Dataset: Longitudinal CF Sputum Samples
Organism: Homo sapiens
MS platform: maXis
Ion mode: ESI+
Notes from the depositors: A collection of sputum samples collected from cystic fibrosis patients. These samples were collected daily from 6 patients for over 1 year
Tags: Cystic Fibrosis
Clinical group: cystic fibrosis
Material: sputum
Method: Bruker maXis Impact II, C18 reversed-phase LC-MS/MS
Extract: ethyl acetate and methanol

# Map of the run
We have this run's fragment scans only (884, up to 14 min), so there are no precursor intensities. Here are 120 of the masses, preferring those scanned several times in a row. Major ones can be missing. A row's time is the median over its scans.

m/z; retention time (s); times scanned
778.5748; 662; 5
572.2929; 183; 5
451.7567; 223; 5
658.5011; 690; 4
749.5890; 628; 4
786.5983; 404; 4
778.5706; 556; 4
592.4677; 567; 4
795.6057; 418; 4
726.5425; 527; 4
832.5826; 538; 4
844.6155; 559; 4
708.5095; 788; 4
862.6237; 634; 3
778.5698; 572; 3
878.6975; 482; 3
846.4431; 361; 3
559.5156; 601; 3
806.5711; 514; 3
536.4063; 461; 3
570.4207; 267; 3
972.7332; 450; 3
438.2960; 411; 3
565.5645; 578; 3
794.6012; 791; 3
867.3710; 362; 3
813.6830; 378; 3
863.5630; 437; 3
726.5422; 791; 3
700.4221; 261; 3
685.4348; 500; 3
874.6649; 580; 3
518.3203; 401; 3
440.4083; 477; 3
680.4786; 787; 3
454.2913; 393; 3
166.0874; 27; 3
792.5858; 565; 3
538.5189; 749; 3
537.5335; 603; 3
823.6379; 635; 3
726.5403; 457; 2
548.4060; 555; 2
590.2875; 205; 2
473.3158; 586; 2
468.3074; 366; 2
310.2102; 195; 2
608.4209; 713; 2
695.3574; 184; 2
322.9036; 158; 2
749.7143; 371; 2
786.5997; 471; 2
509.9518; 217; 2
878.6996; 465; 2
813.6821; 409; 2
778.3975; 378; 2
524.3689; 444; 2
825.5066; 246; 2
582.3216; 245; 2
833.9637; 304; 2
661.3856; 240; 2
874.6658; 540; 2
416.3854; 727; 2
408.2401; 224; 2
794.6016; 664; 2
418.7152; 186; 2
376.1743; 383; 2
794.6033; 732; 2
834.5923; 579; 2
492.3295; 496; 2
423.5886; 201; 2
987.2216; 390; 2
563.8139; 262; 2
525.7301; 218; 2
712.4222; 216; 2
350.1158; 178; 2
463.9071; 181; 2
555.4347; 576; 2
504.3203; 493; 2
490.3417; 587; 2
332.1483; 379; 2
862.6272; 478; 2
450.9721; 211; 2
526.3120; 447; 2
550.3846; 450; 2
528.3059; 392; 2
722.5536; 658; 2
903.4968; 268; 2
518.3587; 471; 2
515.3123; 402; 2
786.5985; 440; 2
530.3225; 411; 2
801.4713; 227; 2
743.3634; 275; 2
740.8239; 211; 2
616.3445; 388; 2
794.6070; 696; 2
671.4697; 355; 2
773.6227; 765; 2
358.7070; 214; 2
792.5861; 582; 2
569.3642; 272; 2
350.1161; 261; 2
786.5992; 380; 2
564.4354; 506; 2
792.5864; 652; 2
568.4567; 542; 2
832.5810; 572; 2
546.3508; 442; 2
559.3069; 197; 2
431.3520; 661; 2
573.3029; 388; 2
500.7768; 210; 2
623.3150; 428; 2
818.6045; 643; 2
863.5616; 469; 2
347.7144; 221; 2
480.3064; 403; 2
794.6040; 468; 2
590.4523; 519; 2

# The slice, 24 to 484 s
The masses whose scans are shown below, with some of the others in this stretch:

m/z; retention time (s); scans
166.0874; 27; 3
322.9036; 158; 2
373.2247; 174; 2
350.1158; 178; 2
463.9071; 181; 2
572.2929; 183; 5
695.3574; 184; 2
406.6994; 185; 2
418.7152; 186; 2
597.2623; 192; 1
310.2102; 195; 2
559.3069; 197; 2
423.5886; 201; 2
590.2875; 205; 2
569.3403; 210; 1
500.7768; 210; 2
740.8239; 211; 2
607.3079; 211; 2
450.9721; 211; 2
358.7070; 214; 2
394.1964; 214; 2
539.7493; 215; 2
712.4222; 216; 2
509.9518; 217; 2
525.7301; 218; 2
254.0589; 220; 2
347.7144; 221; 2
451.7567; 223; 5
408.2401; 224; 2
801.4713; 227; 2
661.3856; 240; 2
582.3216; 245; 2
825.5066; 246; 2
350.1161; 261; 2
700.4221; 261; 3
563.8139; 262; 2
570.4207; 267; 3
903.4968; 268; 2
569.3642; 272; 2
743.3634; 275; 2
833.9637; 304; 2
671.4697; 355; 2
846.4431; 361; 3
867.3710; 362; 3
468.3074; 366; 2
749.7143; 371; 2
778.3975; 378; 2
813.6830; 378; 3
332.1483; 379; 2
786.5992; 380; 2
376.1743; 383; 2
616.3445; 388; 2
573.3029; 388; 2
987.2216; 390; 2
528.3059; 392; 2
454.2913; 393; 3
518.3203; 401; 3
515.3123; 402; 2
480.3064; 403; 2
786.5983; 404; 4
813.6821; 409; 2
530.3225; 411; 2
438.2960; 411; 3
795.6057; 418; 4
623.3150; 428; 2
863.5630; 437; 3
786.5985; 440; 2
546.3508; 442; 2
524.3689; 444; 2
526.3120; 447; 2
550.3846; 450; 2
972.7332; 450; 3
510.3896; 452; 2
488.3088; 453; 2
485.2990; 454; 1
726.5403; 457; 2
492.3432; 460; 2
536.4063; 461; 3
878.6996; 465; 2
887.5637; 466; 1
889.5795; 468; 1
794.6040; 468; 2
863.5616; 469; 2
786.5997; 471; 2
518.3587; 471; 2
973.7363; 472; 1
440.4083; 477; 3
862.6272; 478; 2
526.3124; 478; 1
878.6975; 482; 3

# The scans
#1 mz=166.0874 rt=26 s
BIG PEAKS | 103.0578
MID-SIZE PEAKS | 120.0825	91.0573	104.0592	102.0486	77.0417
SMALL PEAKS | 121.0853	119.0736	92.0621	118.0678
Best ion formula, uncertain: C9H12NO2+. Much of the strong signal is not assigned to this ion.

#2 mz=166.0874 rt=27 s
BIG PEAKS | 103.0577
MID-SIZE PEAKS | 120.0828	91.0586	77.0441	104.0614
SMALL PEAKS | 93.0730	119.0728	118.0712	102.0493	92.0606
Best ion formula, uncertain: C9H12NO2+. Much of the strong signal is not assigned to this ion.

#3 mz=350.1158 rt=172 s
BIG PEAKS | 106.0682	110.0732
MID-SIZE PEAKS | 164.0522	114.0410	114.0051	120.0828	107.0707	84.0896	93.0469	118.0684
Tentatively Ampicillin, CC1(C)SC2C(NC(=O)C(N)c3ccccc3)C(=O)N2C1C(=O)O or a related isomer (C16H19N3O4S, [M+H]+). Confidence 0.64.
Peak formulas, by exact mass: 164.0522 = C9H10NS+; 120.0828 = C5H14NS+; 118.0684 = C5H12NS+; 114.0051 = C3H2N2O3+•; 106.0682 = C4H12NS+; 93.0469 = C2H9N2S+

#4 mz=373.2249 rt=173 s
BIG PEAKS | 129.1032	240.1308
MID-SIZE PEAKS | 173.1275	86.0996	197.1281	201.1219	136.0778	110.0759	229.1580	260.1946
Unknown.

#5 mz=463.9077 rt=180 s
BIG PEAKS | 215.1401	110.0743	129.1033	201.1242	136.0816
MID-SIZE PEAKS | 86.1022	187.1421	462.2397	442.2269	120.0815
By mass alone: 120.0815 C8H10N+.

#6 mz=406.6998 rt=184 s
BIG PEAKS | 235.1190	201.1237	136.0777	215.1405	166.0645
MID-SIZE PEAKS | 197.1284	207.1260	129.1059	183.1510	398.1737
No confident match or formula.

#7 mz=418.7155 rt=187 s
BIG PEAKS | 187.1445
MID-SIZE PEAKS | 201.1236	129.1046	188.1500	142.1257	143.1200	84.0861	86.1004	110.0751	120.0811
By mass alone: 120.0811 C8H10N+.

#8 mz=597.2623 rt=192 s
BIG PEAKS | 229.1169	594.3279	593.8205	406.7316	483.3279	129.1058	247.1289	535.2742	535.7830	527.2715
Best ion formula, uncertain: C28H41N2O12+.

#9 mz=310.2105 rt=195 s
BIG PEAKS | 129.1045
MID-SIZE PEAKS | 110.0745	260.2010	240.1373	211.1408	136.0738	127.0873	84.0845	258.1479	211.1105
By mass alone: 127.0873 C6H11N2O+.

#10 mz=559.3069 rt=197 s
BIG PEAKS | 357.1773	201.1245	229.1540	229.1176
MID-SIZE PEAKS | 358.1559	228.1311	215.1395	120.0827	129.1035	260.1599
Best ion formula, uncertain: C24H43N6O9+. This scan alone may not settle the call. Confidence 0.73.
Peak formulas, by exact mass: 358.1559 = C10H24N5O9+; 357.1773 = C15H25N4O6+; 260.1599 = C11H22N3O4+; 229.1540 = C11H21N2O3+; 228.1311 = C5H18N5O5+; 215.1395 = C10H19N2O3+; 201.1245 = C12H15N3+•

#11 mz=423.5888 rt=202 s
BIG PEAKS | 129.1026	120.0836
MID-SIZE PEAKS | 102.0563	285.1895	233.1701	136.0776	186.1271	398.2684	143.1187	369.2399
By mass alone: 143.1187 C7H15N2O+, 129.1026 C6H13N2O+.

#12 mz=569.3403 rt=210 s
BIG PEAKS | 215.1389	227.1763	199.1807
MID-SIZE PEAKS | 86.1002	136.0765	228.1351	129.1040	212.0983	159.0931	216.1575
By mass alone: 136.0765 C8H10NO+.

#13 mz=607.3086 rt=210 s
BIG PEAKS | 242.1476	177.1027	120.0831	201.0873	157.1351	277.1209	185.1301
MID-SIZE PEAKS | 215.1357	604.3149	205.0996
Ion C28H43N6O9+, likely [M+H]+ of C28H42N6O9; structure open. Confidence 0.73.
Peak formulas, by exact mass: 205.0996 = C16H13+; 177.1027 = C10H13N2O+

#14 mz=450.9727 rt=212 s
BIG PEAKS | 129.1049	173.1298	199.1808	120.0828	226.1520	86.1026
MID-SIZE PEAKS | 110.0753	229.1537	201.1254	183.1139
No confident match or formula.

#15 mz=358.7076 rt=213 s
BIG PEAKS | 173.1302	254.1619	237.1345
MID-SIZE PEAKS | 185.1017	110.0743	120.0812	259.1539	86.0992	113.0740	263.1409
By mass alone: 120.0812 C8H10N+.

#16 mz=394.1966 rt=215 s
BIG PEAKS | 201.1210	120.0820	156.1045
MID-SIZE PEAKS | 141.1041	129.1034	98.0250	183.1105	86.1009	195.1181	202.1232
Best ion formula, uncertain: C19H28N3O6+. This scan alone may not settle the call. Much of the strong signal is not assigned to this ion.

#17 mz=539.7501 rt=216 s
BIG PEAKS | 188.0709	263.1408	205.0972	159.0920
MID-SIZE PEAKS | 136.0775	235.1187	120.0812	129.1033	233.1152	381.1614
By mass alone: 120.0812 C8H10N+.

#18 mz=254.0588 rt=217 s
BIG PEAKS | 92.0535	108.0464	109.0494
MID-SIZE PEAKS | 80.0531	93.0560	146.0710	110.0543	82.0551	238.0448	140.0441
Ion C10H12N3O3S+, likely [M+H]+ of C10H11N3O3S; structure open.

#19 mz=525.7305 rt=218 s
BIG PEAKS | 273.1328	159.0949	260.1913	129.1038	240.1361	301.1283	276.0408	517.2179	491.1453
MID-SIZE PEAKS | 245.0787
Not annotated.

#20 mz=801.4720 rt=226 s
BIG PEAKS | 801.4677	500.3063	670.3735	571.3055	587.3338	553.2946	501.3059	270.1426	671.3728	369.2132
Best ion formula, uncertain: C36H65N8O12+. Confidence 0.56.

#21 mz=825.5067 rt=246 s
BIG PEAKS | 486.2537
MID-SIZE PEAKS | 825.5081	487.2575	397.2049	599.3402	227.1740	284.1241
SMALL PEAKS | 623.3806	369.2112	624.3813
Best ion formula, uncertain: C39H69N8O11+. Confidence 0.76.
Peak formulas, by exact mass: 825.5081 = precursor; 227.1740 = C12H23N2O2+

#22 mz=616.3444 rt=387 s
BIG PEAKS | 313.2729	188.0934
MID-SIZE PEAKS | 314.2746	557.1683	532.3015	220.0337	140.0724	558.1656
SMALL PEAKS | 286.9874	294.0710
Ion C27H55NO12P+, likely [M+H]+ of C27H54NO12P; structure open. Confidence 0.86. Likely class: Glycerophospholipids.
Peak formulas, by exact mass: 532.3015 = C26H47NO8P+; 313.2729 = C19H37O3+
Structure candidates for C27H54NO12P [M+H]+, most likely first: 0.41 CCCCCCCCCCCCCCCC(=O)OCC(O)COP(=O)(O)OCCNCC1(O)OCC(O)C(O)C1O; 0.13 CCCCCCCCCCCCCCCC(=O)OC(CO)COP(=O)(O)OCCNCC1(O)OCC(O)C(O)C1O; 0.46 something else

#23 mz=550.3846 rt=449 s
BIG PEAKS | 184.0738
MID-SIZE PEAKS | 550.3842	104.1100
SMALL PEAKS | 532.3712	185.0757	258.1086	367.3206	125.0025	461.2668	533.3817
Tentatively the lipid LPC 20:1 (C28H56NO7P, [M+H]+). Confidence 0.55.
Peak formulas, by exact mass: 550.3842 = precursor; 532.3712 = C28H55NO6P+ loss of H2O; 367.3206 = C23H43O3+; 258.1086 = C8H21NO6P+

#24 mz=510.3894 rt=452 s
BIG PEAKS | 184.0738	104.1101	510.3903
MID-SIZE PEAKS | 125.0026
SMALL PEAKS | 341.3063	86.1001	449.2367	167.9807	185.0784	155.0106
Ion C26H57NO6P+, likely [M+H]+ of C26H56NO6P; structure open. Confidence 0.92. Likely class: Glycerophospholipids. This scan alone may not settle the call.

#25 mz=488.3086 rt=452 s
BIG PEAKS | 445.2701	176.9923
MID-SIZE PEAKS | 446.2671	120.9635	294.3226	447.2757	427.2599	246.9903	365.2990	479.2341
Probably LPE O-18:1, C23H48NO6P, as [M+Na]+. Confidence 0.75.
Peak formulas, by exact mass: 445.2701 = C21H43NaO6P+ loss of C2H5N; 427.2599 = C21H41NaO5P+ loss of C2H7NO; 365.2990 = C21H42NaO3+; 176.9923 = C3H7NaO5P+

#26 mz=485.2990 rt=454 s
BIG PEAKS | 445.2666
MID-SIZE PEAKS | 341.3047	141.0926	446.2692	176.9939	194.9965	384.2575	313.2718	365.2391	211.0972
Best ion formula, uncertain: C28H41N2O5+. Confidence 0.68.
Peak formulas, by exact mass: 445.2666 = C25H37N2O5+ loss of C3H4; 341.3047 = C24H39N+•; 211.0972 = C11H15O4+

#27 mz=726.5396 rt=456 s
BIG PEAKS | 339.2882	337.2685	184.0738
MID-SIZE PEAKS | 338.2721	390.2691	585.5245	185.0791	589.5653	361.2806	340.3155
Best ion formula, uncertain: C41H77NO7P+. Confidence 0.83. Likely class: Glycerophospholipids.
Peak formulas, by exact mass: 585.5245 = C39H69O3+; 339.2882 = C21H39O3+

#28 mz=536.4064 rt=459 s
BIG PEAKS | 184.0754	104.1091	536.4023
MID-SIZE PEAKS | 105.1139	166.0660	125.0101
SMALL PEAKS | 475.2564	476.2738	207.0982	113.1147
The ion is C28H59NO6P+.

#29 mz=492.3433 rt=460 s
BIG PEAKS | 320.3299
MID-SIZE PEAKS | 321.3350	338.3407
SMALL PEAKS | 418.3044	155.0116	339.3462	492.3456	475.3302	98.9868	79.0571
Probably LPE O-20:2, C25H50NO6P, as [M+H]+. Confidence 0.86.
Peak formulas, by exact mass: 492.3456 = precursor; 418.3044 = C22H45NO4P+ loss of C3H6O2; 338.3407 = C22H44NO+; 320.3299 = C22H42N+

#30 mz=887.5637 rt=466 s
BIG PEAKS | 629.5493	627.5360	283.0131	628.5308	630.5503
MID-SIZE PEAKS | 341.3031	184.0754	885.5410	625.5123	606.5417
Ion C47H84O13P+, likely [M+H]+ of C47H83O13P; structure open. Confidence 0.75.
Peak formulas, by exact mass: 629.5493 = C41H73O4+; 627.5360 = C41H71O4+; 341.3031 = C21H41O3+; 283.0131 = C15H8O4P+

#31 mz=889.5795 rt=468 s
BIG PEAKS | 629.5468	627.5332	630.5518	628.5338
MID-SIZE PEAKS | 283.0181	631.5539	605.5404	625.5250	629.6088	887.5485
Probably PI 38:3, C47H85O13P, as [M+H]+. Confidence 0.75.
Peak formulas, by exact mass: 629.5468 = C41H73O4+; 627.5332 = C41H71O4+

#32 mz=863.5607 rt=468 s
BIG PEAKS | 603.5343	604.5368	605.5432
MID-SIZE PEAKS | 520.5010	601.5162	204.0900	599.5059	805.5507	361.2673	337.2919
Probably PI 36:2, C45H83O13P, as [M+H]+. Confidence 0.75.
Peak formulas, by exact mass: 805.5507 = C43H82O11P+ loss of C2H2O2; 603.5343 = C39H71O4+; 601.5162 = C39H69O4+; 599.5059 = C39H67O4+; 520.5010 = C38H64+•

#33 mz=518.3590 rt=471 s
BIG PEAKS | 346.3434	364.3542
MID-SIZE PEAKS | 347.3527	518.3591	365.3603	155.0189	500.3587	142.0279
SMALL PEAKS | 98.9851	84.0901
Tentatively the lipid LPE O-22:3 (C27H52NO6P, [M+H]+). This scan alone may not settle the call. Confidence 0.86.
Peak formulas, by exact mass: 518.3591 = precursor; 364.3542 = C24H46NO+; 346.3434 = C24H44N+; 98.9851 = H4O4P+

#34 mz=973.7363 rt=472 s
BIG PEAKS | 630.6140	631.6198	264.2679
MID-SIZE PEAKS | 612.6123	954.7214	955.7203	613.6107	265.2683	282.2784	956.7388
Probably Hex2Cer 42:2;O2, C54H101NO13, as [M+H]+. What was isolated is the M+1 isotope of that ion. Confidence 0.79.

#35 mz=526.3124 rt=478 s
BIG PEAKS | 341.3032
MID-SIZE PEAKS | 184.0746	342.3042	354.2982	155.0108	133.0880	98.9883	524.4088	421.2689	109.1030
Probably LPS 18:0, C24H48NO9P, as [M+H]+. Confidence 0.76.
Peak formulas, by exact mass: 421.2689 = C21H42O6P+; 354.2982 = C21H40NO3+; 341.3032 = C21H41O3+; 155.0108 = C3H8O5P+; 133.0880 = C9H11N+•

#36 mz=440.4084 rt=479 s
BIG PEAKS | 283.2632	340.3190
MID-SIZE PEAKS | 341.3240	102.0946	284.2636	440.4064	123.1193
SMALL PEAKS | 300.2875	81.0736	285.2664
Best ion formula, uncertain: C27H54NO3+. This scan alone may not settle the call. Confidence 0.70.
Peak formulas, by exact mass: 440.4064 = precursor; 340.3190 = C21H42NO2+; 300.2875 = C18H38NO2+; 283.2632 = C18H35O2+

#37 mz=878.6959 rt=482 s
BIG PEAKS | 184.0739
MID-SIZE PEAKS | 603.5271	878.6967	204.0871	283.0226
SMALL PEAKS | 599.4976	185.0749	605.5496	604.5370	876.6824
Ion C52H97NO7P+, likely [M+H]+ of C52H96NO7P; structure open. Confidence 0.75. Likely class: Glycerophospholipids.
Peak formulas, by exact mass: 878.6967 = precursor; 605.5496 = C39H73O4+; 604.5370 = C35H75NO4P+

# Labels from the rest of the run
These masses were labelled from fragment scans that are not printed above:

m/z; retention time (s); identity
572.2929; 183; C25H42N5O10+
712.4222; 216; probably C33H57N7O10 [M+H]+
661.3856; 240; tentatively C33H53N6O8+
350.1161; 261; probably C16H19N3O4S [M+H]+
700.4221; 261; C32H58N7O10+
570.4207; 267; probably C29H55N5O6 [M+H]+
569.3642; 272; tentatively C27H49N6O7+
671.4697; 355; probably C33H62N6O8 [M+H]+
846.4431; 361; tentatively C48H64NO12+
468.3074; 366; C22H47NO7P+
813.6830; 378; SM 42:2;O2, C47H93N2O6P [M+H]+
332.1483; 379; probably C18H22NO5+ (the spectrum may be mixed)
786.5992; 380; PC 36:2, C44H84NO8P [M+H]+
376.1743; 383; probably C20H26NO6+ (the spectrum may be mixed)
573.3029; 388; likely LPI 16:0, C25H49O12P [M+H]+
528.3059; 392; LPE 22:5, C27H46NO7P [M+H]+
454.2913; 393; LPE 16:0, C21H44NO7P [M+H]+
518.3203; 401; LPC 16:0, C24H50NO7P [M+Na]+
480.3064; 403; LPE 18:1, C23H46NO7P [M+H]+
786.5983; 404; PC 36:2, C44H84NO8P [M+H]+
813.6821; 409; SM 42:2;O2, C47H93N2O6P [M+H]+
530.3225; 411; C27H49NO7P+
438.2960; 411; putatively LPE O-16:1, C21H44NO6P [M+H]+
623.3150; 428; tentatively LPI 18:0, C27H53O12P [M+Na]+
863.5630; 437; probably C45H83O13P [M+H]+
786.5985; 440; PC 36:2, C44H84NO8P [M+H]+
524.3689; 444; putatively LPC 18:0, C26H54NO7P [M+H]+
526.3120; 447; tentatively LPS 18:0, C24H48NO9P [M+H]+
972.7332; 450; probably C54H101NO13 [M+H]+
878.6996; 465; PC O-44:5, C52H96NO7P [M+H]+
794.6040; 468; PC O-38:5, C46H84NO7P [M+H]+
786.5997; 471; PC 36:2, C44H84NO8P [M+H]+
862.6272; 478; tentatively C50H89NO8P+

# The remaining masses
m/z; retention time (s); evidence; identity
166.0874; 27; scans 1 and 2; tentatively C9H12NO2+ (the spectrum may be mixed)
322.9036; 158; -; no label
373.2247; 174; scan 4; no label
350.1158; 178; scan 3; tentatively Ampicillin or an isomer, C16H19N3O4S [M+H]+
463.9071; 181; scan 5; no label
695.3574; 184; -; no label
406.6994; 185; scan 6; no label
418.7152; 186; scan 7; no label
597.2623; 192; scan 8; tentatively C28H41N2O12+
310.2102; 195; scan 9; no label
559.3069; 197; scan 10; tentatively C24H43N6O9+
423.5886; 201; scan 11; no label
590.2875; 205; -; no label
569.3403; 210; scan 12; no label
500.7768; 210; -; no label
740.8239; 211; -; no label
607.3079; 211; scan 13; probably C28H42N6O9 [M+H]+
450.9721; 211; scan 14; no label
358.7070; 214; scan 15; no label
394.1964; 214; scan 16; tentatively C19H28N3O6+ (the spectrum may be mixed)
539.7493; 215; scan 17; no label
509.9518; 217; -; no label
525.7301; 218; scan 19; no label
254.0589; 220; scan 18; probably C10H11N3O3S [M+H]+
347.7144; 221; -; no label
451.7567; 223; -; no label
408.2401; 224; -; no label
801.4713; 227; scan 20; tentatively C36H65N8O12+
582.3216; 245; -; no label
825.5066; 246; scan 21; tentatively C39H69N8O11+
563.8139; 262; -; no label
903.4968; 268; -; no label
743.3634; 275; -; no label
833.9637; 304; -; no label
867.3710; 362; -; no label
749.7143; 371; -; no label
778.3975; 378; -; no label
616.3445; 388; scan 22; probably C27H54NO12P [M+H]+
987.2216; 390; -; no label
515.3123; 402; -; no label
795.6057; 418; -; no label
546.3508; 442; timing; probably [M+Na]+ of the molecule that gives 524.3689 (putatively LPC 18:0)
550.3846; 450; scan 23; tentatively LPC 20:1, C28H56NO7P [M+H]+
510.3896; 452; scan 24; probably C26H56NO6P [M+H]+
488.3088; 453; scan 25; likely LPE O-18:1, C23H48NO6P [M+Na]+
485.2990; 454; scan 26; tentatively C28H41N2O5+
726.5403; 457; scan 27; tentatively C41H77NO7P+
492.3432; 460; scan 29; likely LPE O-20:2, C25H50NO6P [M+H]+
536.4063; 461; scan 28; probably C28H59NO6P+
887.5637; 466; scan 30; probably C47H83O13P [M+H]+
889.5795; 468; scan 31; likely PI 38:3, C47H85O13P [M+H]+
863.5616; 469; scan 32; likely PI 36:2, C45H83O13P [M+H]+
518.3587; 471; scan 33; tentatively LPE O-22:3, C27H52NO6P [M+H]+
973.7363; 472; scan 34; perhaps an isotope peak of C54H102NO13+
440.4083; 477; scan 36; tentatively C27H54NO3+
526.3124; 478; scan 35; likely LPS 18:0, C24H48NO9P [M+H]+
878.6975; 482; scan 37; probably C52H96NO7P [M+H]+

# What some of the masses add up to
- At 444 s, 2 masses probably come from one molecule, putatively LPC 18:0 (C26H54NO7P): 524.3689 [M+H]+ and 546.3508 [M+Na]+.